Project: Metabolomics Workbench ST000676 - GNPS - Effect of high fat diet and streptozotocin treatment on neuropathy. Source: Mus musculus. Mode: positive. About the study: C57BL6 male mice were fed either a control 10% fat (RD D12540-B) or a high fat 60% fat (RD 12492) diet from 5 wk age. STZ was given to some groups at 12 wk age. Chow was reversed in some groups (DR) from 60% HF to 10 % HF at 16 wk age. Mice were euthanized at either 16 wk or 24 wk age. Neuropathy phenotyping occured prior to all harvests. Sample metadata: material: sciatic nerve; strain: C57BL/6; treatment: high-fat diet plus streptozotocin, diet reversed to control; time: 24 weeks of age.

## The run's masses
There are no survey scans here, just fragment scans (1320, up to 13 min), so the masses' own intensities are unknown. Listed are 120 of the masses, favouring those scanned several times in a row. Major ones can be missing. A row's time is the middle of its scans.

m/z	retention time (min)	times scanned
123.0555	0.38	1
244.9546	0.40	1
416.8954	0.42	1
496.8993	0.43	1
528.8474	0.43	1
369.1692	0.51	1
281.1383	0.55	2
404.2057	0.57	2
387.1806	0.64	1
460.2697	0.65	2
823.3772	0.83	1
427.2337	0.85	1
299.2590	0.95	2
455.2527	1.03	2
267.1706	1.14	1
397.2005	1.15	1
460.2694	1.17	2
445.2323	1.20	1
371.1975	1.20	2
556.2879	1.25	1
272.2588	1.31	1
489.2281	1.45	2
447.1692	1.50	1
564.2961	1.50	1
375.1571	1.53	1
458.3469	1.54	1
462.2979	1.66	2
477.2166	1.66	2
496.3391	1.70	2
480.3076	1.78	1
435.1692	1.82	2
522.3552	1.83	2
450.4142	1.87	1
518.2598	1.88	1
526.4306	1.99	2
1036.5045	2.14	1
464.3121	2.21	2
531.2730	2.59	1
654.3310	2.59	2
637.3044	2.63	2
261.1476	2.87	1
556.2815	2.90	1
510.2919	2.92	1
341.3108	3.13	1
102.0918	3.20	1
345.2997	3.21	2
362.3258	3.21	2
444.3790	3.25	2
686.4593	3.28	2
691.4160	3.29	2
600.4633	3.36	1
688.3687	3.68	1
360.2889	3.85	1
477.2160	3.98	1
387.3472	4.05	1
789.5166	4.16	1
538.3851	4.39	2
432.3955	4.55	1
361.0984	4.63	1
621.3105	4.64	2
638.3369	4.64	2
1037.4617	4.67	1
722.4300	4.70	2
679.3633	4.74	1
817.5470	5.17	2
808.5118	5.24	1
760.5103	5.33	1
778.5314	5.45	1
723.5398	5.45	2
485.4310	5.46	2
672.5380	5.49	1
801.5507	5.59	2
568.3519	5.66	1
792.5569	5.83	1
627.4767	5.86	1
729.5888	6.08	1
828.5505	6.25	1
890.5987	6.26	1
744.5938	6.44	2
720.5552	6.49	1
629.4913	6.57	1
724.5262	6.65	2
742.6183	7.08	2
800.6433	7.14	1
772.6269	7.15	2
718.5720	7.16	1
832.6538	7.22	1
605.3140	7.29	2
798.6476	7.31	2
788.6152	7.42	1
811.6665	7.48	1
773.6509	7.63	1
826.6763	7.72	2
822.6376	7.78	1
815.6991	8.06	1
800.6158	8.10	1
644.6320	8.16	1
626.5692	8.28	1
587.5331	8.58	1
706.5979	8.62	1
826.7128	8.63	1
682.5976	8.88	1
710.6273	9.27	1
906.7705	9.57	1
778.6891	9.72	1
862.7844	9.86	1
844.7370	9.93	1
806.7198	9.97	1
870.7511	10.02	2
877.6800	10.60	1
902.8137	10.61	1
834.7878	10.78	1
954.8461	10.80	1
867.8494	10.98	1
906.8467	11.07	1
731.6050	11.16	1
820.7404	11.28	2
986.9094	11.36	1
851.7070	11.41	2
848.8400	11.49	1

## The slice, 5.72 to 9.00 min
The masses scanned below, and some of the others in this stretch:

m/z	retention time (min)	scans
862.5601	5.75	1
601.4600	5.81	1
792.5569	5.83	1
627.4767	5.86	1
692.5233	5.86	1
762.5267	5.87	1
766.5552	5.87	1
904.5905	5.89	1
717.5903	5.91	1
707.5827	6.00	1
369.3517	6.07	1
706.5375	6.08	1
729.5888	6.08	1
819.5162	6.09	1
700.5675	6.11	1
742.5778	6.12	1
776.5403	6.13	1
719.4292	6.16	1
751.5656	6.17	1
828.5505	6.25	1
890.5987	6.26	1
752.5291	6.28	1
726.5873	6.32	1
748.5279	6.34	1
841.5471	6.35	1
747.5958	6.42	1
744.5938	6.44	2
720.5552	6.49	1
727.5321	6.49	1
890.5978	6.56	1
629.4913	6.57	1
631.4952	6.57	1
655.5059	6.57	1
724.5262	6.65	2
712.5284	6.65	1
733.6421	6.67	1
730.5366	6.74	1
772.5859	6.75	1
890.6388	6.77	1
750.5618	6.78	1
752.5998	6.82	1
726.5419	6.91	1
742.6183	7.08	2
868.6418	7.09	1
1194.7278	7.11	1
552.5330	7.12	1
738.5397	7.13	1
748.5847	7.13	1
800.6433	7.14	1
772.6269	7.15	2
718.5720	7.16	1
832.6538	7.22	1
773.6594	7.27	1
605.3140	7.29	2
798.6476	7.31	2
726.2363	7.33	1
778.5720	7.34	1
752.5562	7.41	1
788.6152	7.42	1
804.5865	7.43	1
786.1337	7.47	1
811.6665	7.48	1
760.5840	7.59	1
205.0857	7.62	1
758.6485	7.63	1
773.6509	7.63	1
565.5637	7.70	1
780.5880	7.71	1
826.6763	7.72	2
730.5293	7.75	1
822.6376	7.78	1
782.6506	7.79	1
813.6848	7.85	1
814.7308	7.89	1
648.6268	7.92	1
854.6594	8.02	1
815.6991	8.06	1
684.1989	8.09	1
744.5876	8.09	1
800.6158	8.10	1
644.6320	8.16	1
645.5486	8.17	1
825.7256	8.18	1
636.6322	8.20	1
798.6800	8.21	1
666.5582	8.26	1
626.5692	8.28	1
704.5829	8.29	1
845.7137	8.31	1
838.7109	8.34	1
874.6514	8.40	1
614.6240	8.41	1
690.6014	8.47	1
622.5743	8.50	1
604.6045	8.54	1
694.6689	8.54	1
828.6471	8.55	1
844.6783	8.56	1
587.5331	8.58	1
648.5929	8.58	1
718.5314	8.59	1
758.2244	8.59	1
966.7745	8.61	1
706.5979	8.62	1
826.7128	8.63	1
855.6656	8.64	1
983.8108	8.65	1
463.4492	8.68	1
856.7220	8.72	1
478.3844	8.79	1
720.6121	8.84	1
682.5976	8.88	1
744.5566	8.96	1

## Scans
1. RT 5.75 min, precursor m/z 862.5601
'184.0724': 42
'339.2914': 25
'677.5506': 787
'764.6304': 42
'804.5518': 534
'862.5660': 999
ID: [M+H]+ of PS 42:7, C48H80NO10P (rule-based lipid annotation).
Peak formulas, by exact mass:
862.5660 C48H81NO10P+ (precursor)
804.5518 C46H79NO8P+ (C2H2O2 lost)

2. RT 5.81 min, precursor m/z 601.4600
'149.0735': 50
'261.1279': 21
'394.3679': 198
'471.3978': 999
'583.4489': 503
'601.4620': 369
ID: C33H65N2O5S+; most likely C33H64N2O5S as [M+H]+. No structure assigned. Likely class: Fatty Acyls.
Peak formulas, by exact mass:
601.4620 C33H65N2O5S+ (precursor)
583.4489 C33H63N2O4S+ (H2O lost)
471.3978 C27H55N2O2S+
394.3679 C25H48NO2+
149.0735 C5H13N2OS+
Candidates for C33H64N2O5S [M+H]+, with the chance of each:
CCCCCCCCCCCCCCCCCCCCCC(=O)SCCNC(=O)CCNC(=O)C(O)C(C)(C)CO (in silico): 0.19
not listed: 0.81

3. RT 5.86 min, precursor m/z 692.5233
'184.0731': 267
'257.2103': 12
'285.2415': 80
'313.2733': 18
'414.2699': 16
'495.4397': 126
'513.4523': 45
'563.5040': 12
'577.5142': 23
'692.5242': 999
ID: Lipid: PC 29:0 (C37H74NO8P, [M+H]+).
Peak formulas, by exact mass:
692.5242 C37H75NO8P+ (precursor)
563.5040 C36H67O4+
513.4523 C31H61O5+
495.4397 C31H59O4+
313.2733 C19H37O3+
285.2415 C17H33O3+
257.2103 C15H29O3+
184.0731 C5H15NO4P+

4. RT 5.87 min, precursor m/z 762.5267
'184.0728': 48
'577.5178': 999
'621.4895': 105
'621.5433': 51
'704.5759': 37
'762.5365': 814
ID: [M+H]+ of PS 34:1, C40H76NO10P (rule-based lipid annotation). Sum composition; the individual chains are not resolved.
Peak formulas, by exact mass:
762.5365 C40H77NO10P+ (precursor)
621.5433 C39H73O5+
577.5178 C37H69O4+

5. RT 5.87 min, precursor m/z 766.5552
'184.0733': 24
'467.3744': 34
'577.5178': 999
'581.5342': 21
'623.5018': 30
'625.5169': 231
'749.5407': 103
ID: Lipid: PG 34:1 (C40H77O10P, [M+NH4]+).
Peak formulas, by exact mass:
625.5169 C34H74O7P+
577.5178 C37H69O4+

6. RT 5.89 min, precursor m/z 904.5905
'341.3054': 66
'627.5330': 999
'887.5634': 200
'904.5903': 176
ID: C47H87NO13P+; most likely C47H83O13P as [M+NH4]+. No structure assigned. Likely class: Glycerophospholipids.
Peak formulas, by exact mass:
904.5903 C47H87NO13P+ (precursor)
887.5634 C47H84O13P+ (NH3 lost)
627.5330 C41H71O4+
341.3054 C21H41O3+

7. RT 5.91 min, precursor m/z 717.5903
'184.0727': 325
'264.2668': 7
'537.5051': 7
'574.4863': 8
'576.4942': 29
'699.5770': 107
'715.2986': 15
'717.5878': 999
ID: [M+H]+ of SM 35:1;O2, C40H81N2O6P (rule-based lipid annotation).
Peak formulas, by exact mass:
717.5878 C40H82N2O6P+ (precursor)
699.5770 C40H80N2O5P+ (H2O lost)
184.0727 C5H15NO4P+

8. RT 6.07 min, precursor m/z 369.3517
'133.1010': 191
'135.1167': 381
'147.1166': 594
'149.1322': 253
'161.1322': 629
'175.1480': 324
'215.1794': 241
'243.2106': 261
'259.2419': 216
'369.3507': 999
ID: Ion formula C27H45+; adduct and structure open. Likely class: Steroids and steroid derivatives.
Peak formulas, by exact mass:
369.3507 C27H45+ (precursor)
259.2419 C19H31+
243.2106 C18H27+
215.1794 C16H23+
175.1480 C13H19+
161.1322 C12H17+
149.1322 C11H17+
147.1166 C11H15+
135.1167 C10H15+
133.1010 C10H13+

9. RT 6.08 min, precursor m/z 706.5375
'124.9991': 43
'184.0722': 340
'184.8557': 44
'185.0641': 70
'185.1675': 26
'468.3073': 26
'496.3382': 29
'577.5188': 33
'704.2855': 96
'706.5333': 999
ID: phosphatidylcholine; PC 30:0; C38H76NO8P; [M+H]+.
Peak formulas, by exact mass:
706.5333 C38H77NO8P+ (precursor)
577.5188 C37H69O4+
496.3382 C24H51NO7P+
468.3073 C22H47NO7P+
184.0722 C5H15NO4P+
124.9991 C2H6O4P+

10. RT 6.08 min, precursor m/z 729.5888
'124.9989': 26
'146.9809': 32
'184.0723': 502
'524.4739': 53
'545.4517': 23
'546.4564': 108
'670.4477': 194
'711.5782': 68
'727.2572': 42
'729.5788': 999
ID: [M+H]+ of SM 36:2;O2, C41H81N2O6P.
Peak formulas, by exact mass:
711.5782 C41H80N2O5P+ (H2O lost)
184.0723 C5H15NO4P+

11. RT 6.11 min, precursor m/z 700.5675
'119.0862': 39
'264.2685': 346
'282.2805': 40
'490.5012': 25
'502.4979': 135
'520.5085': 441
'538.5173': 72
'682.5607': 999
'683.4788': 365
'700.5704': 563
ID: Level 3: HexCer 18:1;O2/16:0 | C40H77NO8 | [M+H]+.
Peak formulas, by exact mass:
700.5704 C40H78NO8+ (precursor)
682.5607 C40H76NO7+ (H2O lost)
538.5173 C34H68NO3+
520.5085 C34H66NO2+
502.4979 C34H64NO+
264.2685 C18H34N+

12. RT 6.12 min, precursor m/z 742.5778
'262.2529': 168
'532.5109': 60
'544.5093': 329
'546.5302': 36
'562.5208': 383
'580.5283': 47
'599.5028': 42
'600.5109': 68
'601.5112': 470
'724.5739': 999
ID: C42H80NO9+; most likely C42H79NO9 as [M+H]+. No structure assigned. Likely class: Sphingolipids.
Peak formulas, by exact mass:
724.5739 C42H78NO8+ (H2O lost)
599.5028 C39H67O4+
580.5283 C36H70NO4+
562.5208 C36H68NO3+
544.5093 C36H66NO2+
532.5109 C35H66NO2+
262.2529 C18H32N+

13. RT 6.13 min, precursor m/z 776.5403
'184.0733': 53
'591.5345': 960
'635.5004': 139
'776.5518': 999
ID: [M+H]+ of PS 35:1, C41H78NO10P (rule-based lipid annotation).
Peak formulas, by exact mass:
776.5518 C41H79NO10P+ (precursor)
635.5004 C35H72O7P+
591.5345 C38H71O4+

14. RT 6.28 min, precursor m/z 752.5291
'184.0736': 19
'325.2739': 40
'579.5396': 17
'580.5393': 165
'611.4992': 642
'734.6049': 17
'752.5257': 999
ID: Candidate ion formulas, none certain: C42H74NO10+ 0.17. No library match.

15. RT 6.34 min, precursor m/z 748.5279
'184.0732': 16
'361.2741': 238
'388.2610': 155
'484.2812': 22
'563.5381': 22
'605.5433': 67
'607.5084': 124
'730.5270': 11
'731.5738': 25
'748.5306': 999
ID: Ion formula C43H75NO7P+; adduct and structure open. Likely class: Glycerophospholipids.
Peak formulas, by exact mass:
748.5306 C43H75NO7P+ (precursor)
607.5084 C41H67O3+
563.5381 C37H71O3+
484.2812 C25H43NO6P+
361.2741 C23H37O3+
184.0732 C5H15NO4P+

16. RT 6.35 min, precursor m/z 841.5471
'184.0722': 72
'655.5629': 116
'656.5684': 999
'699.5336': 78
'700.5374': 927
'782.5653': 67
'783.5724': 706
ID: Best ion formula, uncertain: C44H82NaO11S+. This ion alone may not settle the call.

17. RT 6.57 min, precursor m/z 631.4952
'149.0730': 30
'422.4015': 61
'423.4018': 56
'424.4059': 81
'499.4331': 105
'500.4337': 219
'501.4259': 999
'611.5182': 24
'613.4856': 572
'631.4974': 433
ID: Best ion formula, uncertain: C35H69N2O5S+. What was isolated is the M+2 isotope of that ion.

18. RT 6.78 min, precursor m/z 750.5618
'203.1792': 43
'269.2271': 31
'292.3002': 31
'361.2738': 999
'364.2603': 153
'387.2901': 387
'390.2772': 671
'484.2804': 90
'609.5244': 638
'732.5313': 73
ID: Best ion formula, uncertain: C40H81NO9P+. Likely class: Glycerophospholipids.
Peak formulas, by exact mass:
387.2901 C25H39O3+
364.2603 C18H39NO4P+
361.2738 C23H37O3+
203.1792 C15H23+

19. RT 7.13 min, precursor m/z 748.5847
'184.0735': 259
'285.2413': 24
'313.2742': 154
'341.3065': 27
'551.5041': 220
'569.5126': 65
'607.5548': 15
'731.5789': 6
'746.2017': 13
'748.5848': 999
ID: Lipid: PC 33:0 (C41H82NO8P, [M+H]+). Sum composition; the individual chains are not resolved.
Peak formulas, by exact mass:
748.5848 C41H83NO8P+ (precursor)
569.5126 C35H69O5+
551.5041 C35H67O4+
341.3065 C21H41O3+
313.2742 C19H37O3+
285.2413 C17H33O3+
184.0735 C5H15NO4P+

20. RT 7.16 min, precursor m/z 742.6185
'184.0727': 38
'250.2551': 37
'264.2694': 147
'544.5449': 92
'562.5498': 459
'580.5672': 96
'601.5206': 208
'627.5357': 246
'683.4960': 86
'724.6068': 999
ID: [M+H]+ of HexCer 37:1;O2, C43H83NO8.
Peak formulas, by exact mass:
724.6068 C43H82NO7+ (H2O lost)
627.5357 C41H71O4+
580.5672 C37H74NO3+
562.5498 C41H70+•
544.5449 C37H70NO+
264.2694 C18H34N+

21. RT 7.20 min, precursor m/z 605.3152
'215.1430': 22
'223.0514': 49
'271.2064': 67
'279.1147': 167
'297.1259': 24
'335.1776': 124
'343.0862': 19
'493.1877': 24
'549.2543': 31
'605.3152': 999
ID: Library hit: Bis (2,4-di-tert-butylphenyl) pentaerythritol diphosphite; C33H50O6P2; [M+H]+; CC(C)(C)c1ccc(OP2OCC3(CO2)COP(Oc2ccc(C(C)(C)C)cc2C(C)(C)C)OC3)c(C(C)(C)C)c1.
Peak formulas, by exact mass:
605.3152 C33H51O6P2+ (precursor)
335.1776 C19H28O3P+
271.2064 C19H27O+
223.0514 C11H12O3P+
215.1430 C15H19O+

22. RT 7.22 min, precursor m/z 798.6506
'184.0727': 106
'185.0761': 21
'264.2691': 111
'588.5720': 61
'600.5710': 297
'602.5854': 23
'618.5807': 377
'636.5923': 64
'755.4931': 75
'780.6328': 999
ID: C46H88NO9+; most likely C46H87NO9 as [M+H]+. No structure assigned. Likely class: Sphingolipids.
Peak formulas, by exact mass:
780.6328 C46H86NO8+ (H2O lost)
636.5923 C40H78NO4+
618.5807 C40H76NO3+
600.5710 C40H74NO2+
588.5720 C39H74NO2+
264.2691 C18H34N+

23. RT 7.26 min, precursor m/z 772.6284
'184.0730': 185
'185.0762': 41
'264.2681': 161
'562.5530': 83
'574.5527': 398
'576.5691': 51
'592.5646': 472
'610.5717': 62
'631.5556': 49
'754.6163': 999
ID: [M+H]+ of HexCer 38:1;O3, C44H85NO9.
Peak formulas, by exact mass:
754.6163 C44H84NO8+ (H2O lost)
592.5646 C38H74NO3+
576.5691 C38H74NO2+
574.5527 C38H72NO2+
562.5530 C37H72NO2+
264.2681 C18H34N+

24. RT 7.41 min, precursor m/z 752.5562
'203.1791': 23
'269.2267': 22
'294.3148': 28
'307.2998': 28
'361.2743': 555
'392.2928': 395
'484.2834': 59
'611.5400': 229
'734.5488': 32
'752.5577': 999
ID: [M+H]+ of PE O-38:5, C43H78NO7P.
Peak formulas, by exact mass:
752.5577 C43H79NO7P+ (precursor)
734.5488 C43H77NO6P+ (H2O lost)
611.5400 C41H71O3+
484.2834 C25H43NO6P+
361.2743 C23H37O3+
307.2998 C21H39O+
294.3148 C20H40N+
203.1791 C15H23+

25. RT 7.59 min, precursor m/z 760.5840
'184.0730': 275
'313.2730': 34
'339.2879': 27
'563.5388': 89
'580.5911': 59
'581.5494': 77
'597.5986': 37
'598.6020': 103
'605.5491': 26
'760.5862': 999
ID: PC 34:1, C42H82NO8P, [M+H]+; phosphatidylcholine by its class-specific fragments.
Peak formulas, by exact mass:
760.5862 C42H83NO8P+ (precursor)
605.5491 C39H73O4+
581.5494 C37H73O4+
563.5388 C37H71O3+
339.2879 C21H39O3+
313.2730 C19H37O3+
184.0730 C5H15NO4P+

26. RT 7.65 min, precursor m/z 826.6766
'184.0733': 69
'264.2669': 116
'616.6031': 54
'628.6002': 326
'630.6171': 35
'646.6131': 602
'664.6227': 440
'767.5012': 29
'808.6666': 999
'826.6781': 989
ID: C48H92NO9+; most likely C48H91NO9 as [M+H]+. No structure assigned.
Peak formulas, by exact mass:
826.6781 C48H92NO9+ (precursor)
808.6666 C48H90NO8+ (H2O lost)
664.6227 C42H82NO4+
646.6131 C42H80NO3+
628.6002 C42H78NO2+
616.6031 C41H78NO2+
264.2669 C18H34N+

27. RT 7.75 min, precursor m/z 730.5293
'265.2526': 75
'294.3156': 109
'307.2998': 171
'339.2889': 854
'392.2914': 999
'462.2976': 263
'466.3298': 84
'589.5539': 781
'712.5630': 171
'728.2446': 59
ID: Candidate ion formulas, none certain: C40H78NO6P2+ 0.22. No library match.

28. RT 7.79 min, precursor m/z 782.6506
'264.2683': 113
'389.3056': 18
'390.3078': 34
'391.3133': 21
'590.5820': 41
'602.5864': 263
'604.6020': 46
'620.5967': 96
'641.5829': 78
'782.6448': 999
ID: [M+H]+ of HexCer 18:1;O2/22:1, C46H87NO8 (rule-based lipid annotation).
Peak formulas, by exact mass:
782.6448 C46H88NO8+ (precursor)
641.5829 C43H77O3+
620.5967 C40H78NO3+
604.6020 C40H78NO2+
602.5864 C40H76NO2+
590.5820 C43H74+•
389.3056 C25H41O3+
264.2683 C18H34N+

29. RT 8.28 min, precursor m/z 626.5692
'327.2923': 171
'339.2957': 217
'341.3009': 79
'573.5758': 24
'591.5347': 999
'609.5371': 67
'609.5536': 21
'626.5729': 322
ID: Precursor loses H2O + NH3 to 591.5347. No formula scored well. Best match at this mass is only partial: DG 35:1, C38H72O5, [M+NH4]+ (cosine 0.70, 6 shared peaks).

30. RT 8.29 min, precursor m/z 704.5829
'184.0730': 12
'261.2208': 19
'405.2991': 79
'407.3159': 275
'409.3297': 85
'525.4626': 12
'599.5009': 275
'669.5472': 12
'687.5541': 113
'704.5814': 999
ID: C43H78NO6+; most likely C43H74O6 as [M+NH4]+. No structure assigned. Likely class: Glycerolipids.
Peak formulas, by exact mass:
704.5814 C43H78NO6+ (precursor)
687.5541 C43H75O6+ (NH3 lost)
669.5472 C43H73O5+ (H2O + NH3 lost)
599.5009 C39H67O4+
525.4626 C36H61O2+
409.3297 C25H45O4+
407.3159 C25H43O4+
405.2991 C25H41O4+
261.2208 C18H29O+

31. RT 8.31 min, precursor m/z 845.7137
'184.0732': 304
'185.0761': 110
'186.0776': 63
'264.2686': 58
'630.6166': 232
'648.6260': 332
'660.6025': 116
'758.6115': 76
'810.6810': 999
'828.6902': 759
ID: Precursor loses NH3 to 828.6902, H2O + NH3 to 810.6810. No formula scored well. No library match.

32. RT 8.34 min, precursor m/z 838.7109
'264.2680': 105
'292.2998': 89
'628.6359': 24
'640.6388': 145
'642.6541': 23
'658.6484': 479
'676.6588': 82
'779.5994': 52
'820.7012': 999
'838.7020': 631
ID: Precursor loses H2O to 820.7012, C6H12O6 to 658.6484. No formula scored well. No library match.

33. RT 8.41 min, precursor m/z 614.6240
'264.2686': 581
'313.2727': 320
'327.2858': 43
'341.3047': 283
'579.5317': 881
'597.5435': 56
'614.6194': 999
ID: Best ion formula, uncertain: C42H80NO+.

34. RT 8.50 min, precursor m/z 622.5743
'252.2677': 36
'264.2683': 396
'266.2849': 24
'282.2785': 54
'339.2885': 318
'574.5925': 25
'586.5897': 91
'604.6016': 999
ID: Ion formula C39H76NO4+; adduct and structure open.

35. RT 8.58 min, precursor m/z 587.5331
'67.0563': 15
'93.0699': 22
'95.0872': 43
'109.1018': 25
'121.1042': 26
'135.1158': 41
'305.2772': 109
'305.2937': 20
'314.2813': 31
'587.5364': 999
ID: Fragments with one fitting formula: 109.1018 C8H13+, 93.0699 C7H9+. No formula scored well. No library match.

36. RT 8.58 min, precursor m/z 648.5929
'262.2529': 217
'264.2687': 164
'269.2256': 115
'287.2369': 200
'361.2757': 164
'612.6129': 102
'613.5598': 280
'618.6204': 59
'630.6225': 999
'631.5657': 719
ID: Ion formula C41H78NO4+; adduct and structure open.

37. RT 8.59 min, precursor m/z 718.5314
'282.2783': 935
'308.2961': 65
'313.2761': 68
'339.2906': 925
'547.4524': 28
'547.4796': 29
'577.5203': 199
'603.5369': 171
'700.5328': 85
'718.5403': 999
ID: C39H77NO8P+; most likely C39H76NO8P as [M+H]+. No structure assigned. Likely class: Glycerophospholipids.
Peak formulas, by exact mass:
718.5403 C39H77NO8P+ (precursor)
577.5203 C37H69O4+
339.2906 C21H39O3+
308.2961 C20H38NO+
282.2783 C18H36NO+

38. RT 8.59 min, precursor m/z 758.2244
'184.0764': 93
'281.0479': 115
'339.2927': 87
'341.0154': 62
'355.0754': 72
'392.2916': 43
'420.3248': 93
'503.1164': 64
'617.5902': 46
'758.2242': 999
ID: Likely siloxane background ion. A better scan would help confirm this.

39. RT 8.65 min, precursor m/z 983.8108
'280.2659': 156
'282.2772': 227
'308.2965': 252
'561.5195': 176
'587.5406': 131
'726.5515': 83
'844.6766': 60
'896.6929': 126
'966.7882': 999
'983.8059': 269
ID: Best ion formula, uncertain: C57H112N2O8P+. This ion alone may not settle the call.
Peak formulas, by exact mass:
983.8059 C57H112N2O8P+ (precursor)
966.7882 C57H109NO8P+ (NH3 lost)
844.6766 C48H95NO8P+
308.2965 C20H38NO+
282.2772 C18H36NO+

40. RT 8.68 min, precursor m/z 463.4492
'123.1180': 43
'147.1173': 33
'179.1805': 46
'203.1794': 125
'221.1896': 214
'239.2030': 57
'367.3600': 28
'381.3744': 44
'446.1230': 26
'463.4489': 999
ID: Candidate ion formulas, none certain: C31H59O2+ 0.53. Under C31H59O2+: fragments: 381.3744 C25H49O2+, 221.1896 C15H25O+, 203.1794 C15H23+, 179.1805 C13H23+, 147.1173 C11H15+. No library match.

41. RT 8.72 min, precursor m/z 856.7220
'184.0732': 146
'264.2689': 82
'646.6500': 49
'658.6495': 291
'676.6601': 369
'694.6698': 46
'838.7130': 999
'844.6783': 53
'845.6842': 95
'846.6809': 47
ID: Tentatively the lipid HexCer 44:1;O3 (C50H97NO9, [M+H]+).
Peak formulas, by exact mass:
838.7130 C50H96NO8+ (H2O lost)
694.6698 C44H88NO4+
676.6601 C44H86NO3+
658.6495 C44H84NO2+
646.6500 C43H84NO2+
264.2689 C18H34N+

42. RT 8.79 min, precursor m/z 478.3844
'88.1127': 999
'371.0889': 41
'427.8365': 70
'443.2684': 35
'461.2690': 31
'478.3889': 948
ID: Best ion formula, uncertain: C29H52NO4+. Likely class: Steroids and steroid derivatives. A better scan would help confirm this.
Peak formulas, by exact mass:
478.3889 C29H52NO4+ (precursor)
88.1127 C5H14N+

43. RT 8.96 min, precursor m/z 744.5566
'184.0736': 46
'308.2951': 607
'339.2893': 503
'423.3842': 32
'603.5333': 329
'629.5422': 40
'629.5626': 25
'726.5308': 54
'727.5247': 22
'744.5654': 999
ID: Formula only (level 4): ion C41H79NO8P+; adduct uncertain.
Peak formulas, by exact mass:
629.5626 C38H78O4P+
603.5333 C39H71O4+
423.3842 C27H51O3+
339.2893 C21H39O3+
308.2951 C20H38NO+
184.0736 C5H15NO4P+

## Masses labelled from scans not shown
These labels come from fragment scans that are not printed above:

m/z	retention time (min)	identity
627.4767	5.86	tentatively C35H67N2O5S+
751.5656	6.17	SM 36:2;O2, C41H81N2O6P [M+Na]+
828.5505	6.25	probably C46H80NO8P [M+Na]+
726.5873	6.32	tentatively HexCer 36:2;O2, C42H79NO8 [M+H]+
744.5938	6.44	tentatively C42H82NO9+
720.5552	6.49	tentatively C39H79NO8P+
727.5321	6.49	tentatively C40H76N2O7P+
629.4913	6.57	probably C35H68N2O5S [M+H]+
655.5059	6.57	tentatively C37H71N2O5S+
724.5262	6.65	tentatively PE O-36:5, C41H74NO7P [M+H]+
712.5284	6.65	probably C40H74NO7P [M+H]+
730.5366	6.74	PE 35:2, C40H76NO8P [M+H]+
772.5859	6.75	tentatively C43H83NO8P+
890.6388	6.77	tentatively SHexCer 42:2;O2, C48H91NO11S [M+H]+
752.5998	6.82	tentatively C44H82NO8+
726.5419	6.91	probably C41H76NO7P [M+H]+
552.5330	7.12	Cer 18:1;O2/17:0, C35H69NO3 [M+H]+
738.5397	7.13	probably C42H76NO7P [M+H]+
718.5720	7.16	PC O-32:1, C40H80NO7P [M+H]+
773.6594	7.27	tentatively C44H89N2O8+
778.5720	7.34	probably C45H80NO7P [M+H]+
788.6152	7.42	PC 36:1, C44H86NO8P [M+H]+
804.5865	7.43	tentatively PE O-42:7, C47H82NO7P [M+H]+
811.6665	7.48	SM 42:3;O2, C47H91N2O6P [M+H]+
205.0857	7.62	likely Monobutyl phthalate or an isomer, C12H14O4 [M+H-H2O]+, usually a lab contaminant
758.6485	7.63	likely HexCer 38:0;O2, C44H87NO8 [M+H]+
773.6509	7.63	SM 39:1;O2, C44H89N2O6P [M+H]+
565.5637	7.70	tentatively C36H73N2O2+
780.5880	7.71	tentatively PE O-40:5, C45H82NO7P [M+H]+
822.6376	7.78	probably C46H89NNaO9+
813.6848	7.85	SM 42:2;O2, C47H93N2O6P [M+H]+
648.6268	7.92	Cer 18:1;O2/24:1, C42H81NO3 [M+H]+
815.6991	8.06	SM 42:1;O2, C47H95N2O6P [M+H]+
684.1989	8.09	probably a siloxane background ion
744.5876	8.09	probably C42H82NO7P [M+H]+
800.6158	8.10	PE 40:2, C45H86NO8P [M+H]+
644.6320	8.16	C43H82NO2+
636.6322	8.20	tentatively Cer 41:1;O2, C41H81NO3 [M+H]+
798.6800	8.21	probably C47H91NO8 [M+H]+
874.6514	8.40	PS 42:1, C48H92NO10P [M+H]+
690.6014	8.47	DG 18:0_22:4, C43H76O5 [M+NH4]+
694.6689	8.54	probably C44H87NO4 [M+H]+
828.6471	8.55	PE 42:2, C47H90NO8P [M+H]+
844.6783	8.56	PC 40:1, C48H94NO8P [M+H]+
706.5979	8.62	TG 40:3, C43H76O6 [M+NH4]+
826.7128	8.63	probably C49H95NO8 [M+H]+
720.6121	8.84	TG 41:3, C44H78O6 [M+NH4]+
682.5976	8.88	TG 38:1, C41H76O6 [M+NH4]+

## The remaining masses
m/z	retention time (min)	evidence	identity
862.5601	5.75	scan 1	PS 42:7, C48H80NO10P [M+H]+
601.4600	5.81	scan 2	probably C33H64N2O5S [M+H]+
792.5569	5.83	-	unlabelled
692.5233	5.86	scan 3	PC 29:0, C37H74NO8P [M+H]+
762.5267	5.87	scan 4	PS 34:1, C40H76NO10P [M+H]+
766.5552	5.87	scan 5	PG 34:1 or its isomer BMP, C40H77O10P [M+NH4]+
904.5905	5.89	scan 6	probably C47H83O13P [M+NH4]+
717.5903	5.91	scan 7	SM 35:1;O2, C40H81N2O6P [M+H]+
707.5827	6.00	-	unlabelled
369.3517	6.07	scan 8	C27H45+
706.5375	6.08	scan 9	PC 30:0, C38H76NO8P [M+H]+
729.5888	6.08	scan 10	SM 36:2;O2, C41H81N2O6P [M+H]+
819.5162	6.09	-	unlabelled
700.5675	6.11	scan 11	HexCer 18:1;O2/16:0, C40H77NO8 [M+H]+
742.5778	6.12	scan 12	probably C42H79NO9 [M+H]+
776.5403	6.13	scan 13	PS 35:1, C41H78NO10P [M+H]+
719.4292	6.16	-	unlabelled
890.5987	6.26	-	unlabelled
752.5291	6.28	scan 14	unlabelled
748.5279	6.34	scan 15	C43H75NO7P+
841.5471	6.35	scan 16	tentatively C44H82NaO11S+
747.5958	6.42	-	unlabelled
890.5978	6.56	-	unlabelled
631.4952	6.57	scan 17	perhaps an isotope peak of C35H69N2O5S+
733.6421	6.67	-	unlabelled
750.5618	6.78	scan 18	tentatively C40H81NO9P+
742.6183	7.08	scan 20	HexCer 37:1;O2, C43H83NO8 [M+H]+
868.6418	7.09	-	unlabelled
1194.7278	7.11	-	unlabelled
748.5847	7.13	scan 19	PC 33:0, C41H82NO8P [M+H]+
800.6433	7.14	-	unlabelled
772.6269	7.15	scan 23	HexCer 38:1;O3, C44H85NO9 [M+H]+
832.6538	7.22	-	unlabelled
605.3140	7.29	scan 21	putatively Bis (2,4-di-tert-butylphenyl) pentaerythritol diphosphite, C33H50O6P2 [M+H]+, usually a lab contaminant
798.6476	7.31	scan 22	probably C46H87NO9 [M+H]+
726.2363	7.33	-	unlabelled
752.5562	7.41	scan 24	PE O-38:5, C43H78NO7P [M+H]+
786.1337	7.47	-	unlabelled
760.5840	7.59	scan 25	PC 34:1, C42H82NO8P [M+H]+
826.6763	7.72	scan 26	probably C48H91NO9 [M+H]+
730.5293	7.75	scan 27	unlabelled
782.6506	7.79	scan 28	HexCer 18:1;O2/22:1, C46H87NO8 [M+H]+
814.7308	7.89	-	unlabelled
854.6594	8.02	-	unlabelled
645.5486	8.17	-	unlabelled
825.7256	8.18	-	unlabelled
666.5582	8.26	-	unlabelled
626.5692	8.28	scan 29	unlabelled
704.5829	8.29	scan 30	probably C43H74O6 [M+NH4]+
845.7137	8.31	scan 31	unlabelled
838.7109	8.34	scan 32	unlabelled
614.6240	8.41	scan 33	tentatively C42H80NO+
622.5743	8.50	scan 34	probably C39H76NO4+
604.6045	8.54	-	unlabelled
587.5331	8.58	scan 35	unlabelled
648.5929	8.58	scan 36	probably C41H78NO4+
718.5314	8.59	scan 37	probably C39H76NO8P [M+H]+
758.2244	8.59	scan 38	probably a siloxane background ion
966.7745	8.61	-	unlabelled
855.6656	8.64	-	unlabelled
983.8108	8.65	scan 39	tentatively C57H112N2O8P+
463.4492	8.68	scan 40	unlabelled
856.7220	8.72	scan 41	tentatively HexCer 44:1;O3, C50H97NO9 [M+H]+
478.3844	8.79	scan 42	tentatively C29H52NO4+
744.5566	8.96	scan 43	C41H79NO8P+